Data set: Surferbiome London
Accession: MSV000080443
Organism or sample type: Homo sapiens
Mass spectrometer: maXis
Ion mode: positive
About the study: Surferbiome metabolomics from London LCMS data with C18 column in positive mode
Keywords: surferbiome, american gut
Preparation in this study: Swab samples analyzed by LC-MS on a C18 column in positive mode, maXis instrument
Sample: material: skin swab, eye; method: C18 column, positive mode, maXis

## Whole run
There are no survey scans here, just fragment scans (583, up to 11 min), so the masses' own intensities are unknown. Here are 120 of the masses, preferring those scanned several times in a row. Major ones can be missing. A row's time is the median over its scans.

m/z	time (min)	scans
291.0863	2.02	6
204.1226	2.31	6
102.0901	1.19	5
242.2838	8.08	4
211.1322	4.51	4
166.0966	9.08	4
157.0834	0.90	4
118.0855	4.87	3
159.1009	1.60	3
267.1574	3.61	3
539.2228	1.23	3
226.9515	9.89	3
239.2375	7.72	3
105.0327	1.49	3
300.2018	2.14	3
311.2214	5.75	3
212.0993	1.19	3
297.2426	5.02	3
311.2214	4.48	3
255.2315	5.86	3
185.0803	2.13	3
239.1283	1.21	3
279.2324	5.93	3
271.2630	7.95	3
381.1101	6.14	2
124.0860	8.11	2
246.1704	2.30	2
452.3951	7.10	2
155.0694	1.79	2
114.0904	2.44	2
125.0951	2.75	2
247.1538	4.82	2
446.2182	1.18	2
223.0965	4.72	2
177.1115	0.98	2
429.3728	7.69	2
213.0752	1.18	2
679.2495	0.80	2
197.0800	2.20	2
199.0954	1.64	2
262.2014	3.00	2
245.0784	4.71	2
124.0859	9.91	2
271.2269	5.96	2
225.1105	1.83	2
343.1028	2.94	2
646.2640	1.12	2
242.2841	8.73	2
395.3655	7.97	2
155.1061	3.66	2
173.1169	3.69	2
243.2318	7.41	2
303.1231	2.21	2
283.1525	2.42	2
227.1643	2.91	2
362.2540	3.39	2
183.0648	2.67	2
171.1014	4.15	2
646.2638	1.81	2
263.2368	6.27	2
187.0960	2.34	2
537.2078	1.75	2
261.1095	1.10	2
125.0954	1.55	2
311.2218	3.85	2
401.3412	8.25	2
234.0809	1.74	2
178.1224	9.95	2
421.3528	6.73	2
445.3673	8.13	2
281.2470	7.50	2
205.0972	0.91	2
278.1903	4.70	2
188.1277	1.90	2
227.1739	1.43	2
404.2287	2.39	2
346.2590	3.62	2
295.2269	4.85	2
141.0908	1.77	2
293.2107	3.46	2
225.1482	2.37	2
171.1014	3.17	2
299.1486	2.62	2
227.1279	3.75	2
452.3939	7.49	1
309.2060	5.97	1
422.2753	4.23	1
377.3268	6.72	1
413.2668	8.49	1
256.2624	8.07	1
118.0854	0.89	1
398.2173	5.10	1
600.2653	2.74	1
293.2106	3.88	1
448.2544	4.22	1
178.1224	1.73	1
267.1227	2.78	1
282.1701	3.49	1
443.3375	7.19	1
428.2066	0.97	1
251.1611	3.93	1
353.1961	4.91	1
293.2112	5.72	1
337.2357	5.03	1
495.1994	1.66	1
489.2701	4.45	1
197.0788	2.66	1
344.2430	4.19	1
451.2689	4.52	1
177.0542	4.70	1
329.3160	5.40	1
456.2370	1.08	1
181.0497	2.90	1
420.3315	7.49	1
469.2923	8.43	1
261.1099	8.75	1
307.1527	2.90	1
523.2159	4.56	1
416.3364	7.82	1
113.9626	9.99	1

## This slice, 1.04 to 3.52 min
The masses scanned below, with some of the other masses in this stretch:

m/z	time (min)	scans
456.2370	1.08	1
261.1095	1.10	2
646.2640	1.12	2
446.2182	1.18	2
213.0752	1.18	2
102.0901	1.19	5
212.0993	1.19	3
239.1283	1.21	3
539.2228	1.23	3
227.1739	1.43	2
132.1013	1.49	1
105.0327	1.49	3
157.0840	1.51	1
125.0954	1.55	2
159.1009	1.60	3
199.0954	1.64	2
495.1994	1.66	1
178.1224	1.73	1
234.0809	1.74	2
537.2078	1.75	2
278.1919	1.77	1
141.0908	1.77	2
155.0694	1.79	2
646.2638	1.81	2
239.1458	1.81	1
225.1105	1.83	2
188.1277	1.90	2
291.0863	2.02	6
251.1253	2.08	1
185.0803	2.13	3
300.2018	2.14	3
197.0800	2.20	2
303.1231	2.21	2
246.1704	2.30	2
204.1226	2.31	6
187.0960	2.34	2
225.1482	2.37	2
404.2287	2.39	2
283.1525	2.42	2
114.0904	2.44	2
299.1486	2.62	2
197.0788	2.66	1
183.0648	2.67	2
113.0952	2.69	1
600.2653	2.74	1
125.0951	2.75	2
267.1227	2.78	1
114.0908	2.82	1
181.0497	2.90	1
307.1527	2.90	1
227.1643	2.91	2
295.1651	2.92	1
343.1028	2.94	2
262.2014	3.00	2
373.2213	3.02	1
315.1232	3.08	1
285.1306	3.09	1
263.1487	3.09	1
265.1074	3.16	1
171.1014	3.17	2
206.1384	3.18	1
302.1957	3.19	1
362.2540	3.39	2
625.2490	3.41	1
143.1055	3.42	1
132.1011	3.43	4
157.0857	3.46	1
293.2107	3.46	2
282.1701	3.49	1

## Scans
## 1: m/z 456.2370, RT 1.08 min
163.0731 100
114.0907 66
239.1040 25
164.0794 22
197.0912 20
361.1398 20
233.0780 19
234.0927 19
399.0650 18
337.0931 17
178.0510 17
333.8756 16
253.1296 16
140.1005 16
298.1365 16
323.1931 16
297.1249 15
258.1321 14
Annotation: Unknown.

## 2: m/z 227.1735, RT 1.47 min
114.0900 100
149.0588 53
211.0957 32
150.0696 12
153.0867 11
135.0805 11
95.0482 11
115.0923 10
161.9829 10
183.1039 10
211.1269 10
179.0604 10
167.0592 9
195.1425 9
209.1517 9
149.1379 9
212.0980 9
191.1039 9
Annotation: Possibly a dimer of the ion at 114.0900.

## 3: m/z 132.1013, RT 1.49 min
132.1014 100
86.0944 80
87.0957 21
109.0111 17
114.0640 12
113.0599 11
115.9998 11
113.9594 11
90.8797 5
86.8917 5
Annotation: Ion formula probably C6H14NO2+.

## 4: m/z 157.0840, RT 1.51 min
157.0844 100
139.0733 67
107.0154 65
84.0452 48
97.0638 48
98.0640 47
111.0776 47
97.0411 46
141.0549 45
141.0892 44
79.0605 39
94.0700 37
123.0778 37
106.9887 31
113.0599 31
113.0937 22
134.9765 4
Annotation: Ion formula probably C6H14NaO3+. A better scan would help confirm this.

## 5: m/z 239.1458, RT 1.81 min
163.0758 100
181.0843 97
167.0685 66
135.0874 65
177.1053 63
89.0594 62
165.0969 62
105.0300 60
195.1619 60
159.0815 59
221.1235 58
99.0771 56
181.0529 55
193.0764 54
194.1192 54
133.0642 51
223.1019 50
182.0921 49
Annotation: No annotation.

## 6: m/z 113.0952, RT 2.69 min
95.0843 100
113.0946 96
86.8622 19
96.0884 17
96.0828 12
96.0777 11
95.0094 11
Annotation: Precursor loses H2O to 95.0843. By mass alone: 95.0843 C7H11+.

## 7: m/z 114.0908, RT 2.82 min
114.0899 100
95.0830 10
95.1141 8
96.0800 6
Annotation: Ion formula probably C6H12NO+. Another ion of the same compound would help confirm this.

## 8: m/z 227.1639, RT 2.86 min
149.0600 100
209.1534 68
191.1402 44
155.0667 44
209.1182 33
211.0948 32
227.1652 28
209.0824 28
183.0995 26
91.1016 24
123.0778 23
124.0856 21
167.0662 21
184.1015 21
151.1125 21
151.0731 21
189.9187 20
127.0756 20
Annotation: Ion formula probably C13H23O3+. Much of the strong signal is not assigned to this ion.

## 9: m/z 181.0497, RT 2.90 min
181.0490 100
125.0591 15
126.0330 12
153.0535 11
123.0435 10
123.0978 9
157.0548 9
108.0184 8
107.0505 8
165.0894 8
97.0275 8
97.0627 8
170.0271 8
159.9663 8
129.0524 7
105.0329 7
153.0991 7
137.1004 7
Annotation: Ion formula C9H9O4+; adduct and structure open.

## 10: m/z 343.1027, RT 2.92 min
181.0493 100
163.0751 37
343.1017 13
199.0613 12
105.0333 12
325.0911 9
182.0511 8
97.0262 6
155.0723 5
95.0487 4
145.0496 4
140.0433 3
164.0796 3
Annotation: [M+H-H2O]+ of C15H20O10; a weak lead is COc1cc(C(=O)OCC2OC(O)C(O)C(O)C2O)cc(OC)c1O or something close to it. (p = 0.52). Class: Tannins.
Fragment ions:
  343.1017 precursor
  325.0911 C15H17O8+ (H2O lost)
  181.0493 C9H9O4+
  163.0751 C10H11O2+
  105.0333 C7H5O+
  95.0487 C6H7O+

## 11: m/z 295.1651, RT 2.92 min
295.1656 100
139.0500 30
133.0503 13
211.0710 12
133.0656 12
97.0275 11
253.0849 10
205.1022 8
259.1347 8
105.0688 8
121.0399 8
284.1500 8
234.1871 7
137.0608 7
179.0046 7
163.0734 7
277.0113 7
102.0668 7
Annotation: By mass alone: 105.0688 C8H9+.

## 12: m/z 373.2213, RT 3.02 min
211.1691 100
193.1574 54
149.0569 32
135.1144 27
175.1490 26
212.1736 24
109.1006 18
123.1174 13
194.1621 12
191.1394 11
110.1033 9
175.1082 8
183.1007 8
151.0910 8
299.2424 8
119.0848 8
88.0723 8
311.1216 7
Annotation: Likely formula C19H32O7 ([M+H]+, ion C19H33O7+). (p = 0.71).
Fragment ions:
  211.1691 C13H23O2+
  193.1574 C13H21O+
  183.1007 C10H15O3+
  119.0848 C9H11+
  109.1006 C8H13+

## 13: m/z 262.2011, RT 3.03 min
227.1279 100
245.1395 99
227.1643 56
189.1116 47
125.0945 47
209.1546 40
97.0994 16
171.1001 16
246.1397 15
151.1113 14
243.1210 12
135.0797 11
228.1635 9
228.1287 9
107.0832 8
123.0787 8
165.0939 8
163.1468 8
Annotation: Ion formula probably C13H28NO4+. A better scan would help confirm this. Much of the strong signal is not assigned to this ion.

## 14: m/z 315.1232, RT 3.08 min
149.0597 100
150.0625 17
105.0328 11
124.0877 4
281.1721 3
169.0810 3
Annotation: Likely formula C18H18O5 ([M+H]+, ion C18H19O5+). A better scan would help confirm this. (p = 0.73).
Possible structures for C18H18O5 [M+H]+ (probability):
  33% Diethylene glycol dibenzoate, O=C(OCCOCCOC(=O)c1ccccc1)c1ccccc1
  67% something else
Fragment ions:
  149.0597 C9H9O2+
  105.0328 C7H5O+

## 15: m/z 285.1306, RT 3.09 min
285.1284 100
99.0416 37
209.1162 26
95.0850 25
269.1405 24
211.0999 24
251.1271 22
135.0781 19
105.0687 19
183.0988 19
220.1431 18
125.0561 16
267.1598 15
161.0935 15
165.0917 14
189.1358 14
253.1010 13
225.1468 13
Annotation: Ion formula C12H22NaO6+; adduct and structure open. Another ion of the same compound would help confirm this.

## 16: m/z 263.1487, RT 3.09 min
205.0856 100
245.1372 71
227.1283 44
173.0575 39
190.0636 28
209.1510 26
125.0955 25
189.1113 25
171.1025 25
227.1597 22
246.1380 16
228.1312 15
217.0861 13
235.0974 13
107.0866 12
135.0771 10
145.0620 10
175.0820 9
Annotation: Ion formula C12H23O6+; adduct and structure open. A better scan would help confirm this. Much of the strong signal is not assigned to this ion.

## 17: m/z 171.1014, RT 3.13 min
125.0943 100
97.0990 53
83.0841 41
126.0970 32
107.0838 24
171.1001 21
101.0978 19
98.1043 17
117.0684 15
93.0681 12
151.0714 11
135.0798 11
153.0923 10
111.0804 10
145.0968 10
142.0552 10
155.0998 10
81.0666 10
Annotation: Ion formula C9H15O3+; adduct and structure open. A better scan would help confirm this.

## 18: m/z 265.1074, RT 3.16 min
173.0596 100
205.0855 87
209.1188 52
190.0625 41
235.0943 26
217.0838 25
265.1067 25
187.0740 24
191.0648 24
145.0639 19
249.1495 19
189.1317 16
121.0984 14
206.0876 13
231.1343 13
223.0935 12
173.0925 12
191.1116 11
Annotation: Ion formula C14H17O5+; adduct and structure open. A better scan would help confirm this. (p = 0.92).
Fragment ions:
  265.1067 precursor
  235.0943 C13H15O4+ (CH2O lost)
  217.0838 C13H13O3+ (CH4O2 lost)
  205.0855 C12H13O3+ (C2H4O2 lost)
  190.0625 C11H10O3+•
  187.0740 C12H11O2+ (C2H6O3 lost)
  173.0596 C11H9O2+ (C3H8O3 lost)
  145.0639 C10H9O+

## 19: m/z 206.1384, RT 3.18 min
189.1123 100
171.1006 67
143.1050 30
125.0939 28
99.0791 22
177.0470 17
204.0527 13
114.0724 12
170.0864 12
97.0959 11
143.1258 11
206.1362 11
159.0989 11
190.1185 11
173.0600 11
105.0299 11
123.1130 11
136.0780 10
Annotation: Ion formula C9H20NO4+; adduct and structure open.

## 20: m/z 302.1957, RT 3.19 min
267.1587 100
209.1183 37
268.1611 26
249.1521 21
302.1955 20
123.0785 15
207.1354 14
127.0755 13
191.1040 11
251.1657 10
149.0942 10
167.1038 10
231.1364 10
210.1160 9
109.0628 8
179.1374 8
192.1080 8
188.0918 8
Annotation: Ion formula C15H28NO5+; adduct and structure open. A better scan would help confirm this.

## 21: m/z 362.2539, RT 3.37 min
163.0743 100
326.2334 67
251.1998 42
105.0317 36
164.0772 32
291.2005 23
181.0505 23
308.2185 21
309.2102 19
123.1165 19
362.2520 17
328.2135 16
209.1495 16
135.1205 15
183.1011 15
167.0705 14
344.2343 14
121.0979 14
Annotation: Ion formula probably C18H36NO6+. Another ion of the same compound would help confirm this.

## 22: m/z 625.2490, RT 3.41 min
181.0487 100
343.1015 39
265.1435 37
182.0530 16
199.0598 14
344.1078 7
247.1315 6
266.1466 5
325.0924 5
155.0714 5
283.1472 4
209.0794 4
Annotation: [M+H]+ of C30H40O14; a weak lead is COc1cc(C(=O)OCC2OC(OC3CC4(C)COC(C)(C3)C4(O)C=CC(C)=CC(=O)O)C(O)C(O)C2O)cc(OC)c1O or something close to it. (p = 0.59).
Fragment ions:
  343.1015 C15H19O9+
  325.0924 C15H17O8+
  283.1472 C22H19+
  265.1435 C15H21O4+
  247.1315 C15H19O3+
  199.0598 C9H11O5+
  181.0487 C9H9O4+

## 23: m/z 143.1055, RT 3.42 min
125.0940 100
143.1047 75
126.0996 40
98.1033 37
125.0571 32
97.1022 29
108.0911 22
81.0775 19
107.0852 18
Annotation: Precursor loses H2O to 125.0940.

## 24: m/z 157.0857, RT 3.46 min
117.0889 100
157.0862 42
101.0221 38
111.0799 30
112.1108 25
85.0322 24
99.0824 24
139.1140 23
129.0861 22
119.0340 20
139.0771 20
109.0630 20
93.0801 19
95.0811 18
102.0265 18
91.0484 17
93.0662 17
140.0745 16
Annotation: Ion formula probably C8H13O3+. Much of the strong signal is not assigned to this ion.

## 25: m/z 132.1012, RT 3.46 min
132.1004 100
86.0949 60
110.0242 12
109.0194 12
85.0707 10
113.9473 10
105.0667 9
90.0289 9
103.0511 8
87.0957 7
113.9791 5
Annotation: Ion formula C6H14NO2+; adduct and structure open. A better scan would help confirm this.

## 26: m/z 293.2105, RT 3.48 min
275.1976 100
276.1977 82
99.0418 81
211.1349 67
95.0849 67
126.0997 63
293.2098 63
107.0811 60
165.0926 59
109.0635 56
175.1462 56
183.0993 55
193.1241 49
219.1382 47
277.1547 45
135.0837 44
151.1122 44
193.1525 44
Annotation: Ion formula probably C18H29O3+. A better scan would help confirm this. Much of the strong signal is not assigned to this ion.

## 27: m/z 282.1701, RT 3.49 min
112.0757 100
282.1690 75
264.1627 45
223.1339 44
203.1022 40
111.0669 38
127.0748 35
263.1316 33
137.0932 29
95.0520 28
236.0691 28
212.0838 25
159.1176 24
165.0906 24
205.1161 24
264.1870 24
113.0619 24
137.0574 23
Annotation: Likely formula C15H23NO4 ([M+H]+, ion C15H24NO4+).

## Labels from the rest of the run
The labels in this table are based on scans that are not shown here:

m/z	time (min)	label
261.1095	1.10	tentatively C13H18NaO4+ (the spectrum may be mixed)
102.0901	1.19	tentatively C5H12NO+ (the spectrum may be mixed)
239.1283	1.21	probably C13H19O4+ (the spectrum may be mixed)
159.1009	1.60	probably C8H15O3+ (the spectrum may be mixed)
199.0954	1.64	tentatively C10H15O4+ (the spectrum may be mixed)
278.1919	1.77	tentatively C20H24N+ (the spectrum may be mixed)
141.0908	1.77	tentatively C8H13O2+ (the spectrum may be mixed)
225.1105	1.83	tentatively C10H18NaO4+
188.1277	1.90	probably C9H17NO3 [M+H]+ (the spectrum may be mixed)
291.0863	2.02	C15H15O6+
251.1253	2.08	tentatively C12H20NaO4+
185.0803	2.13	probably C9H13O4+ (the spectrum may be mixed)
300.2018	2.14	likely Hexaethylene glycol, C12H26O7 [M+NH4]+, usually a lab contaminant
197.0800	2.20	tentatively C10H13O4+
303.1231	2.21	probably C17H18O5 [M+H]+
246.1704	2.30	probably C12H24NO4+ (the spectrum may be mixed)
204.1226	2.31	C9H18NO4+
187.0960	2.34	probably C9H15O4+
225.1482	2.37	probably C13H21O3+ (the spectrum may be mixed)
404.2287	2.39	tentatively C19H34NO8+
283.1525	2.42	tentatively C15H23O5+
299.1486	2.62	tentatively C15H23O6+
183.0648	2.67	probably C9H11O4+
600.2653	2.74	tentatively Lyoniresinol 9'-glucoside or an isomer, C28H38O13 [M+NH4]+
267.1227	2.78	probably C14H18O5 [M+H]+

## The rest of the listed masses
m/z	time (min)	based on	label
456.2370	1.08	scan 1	unknown
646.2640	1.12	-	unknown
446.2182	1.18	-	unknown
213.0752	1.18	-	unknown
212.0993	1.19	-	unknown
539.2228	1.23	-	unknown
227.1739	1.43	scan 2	unknown
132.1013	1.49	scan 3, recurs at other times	tentatively C6H14NO2+ (perhaps background, or a peak's tail)
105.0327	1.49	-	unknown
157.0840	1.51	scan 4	tentatively C6H14NaO3+
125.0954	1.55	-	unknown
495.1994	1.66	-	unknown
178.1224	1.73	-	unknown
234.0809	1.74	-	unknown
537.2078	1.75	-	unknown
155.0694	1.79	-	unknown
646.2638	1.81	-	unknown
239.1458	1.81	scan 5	unknown
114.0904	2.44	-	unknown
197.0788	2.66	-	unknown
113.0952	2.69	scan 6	unknown
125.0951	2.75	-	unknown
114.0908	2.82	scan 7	tentatively C6H12NO+
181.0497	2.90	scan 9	probably C9H9O4+
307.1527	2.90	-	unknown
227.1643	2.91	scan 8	tentatively C13H23O3+ (the spectrum may be mixed)
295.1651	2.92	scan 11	unknown
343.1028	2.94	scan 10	tentatively COc1cc(C(=O)OCC2OC(O)C(O)C(O)C2O)cc(OC)c1O or an isomer, C15H20O10 [M+H-H2O]+
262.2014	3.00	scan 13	tentatively C13H28NO4+ (the spectrum may be mixed)
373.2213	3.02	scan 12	probably C19H32O7 [M+H]+
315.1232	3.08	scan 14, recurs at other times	probably C18H18O5 [M+H]+ (perhaps background, or a peak's tail)
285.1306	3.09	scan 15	probably C12H22NaO6+
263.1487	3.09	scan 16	probably C12H23O6+ (the spectrum may be mixed)
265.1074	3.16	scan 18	probably C14H17O5+
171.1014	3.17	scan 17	probably C9H15O3+
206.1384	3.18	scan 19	probably C9H20NO4+
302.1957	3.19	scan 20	probably C15H28NO5+
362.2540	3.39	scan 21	tentatively C18H36NO6+
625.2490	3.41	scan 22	tentatively COc1cc(C(=O)OCC2OC(OC3CC4(C)COC(C)(C3)C4(O)C=CC(C)=CC(=O)O)C(O)C(O)C2O)cc(OC)c1O or an isomer, C30H40O14 [M+H]+
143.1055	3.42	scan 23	unknown
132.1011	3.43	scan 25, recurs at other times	probably C6H14NO2+ (perhaps background, or a peak's tail)
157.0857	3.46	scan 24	tentatively C8H13O3+ (the spectrum may be mixed)
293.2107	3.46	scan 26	tentatively C18H29O3+ (the spectrum may be mixed)
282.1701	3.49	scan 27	probably C15H23NO4 [M+H]+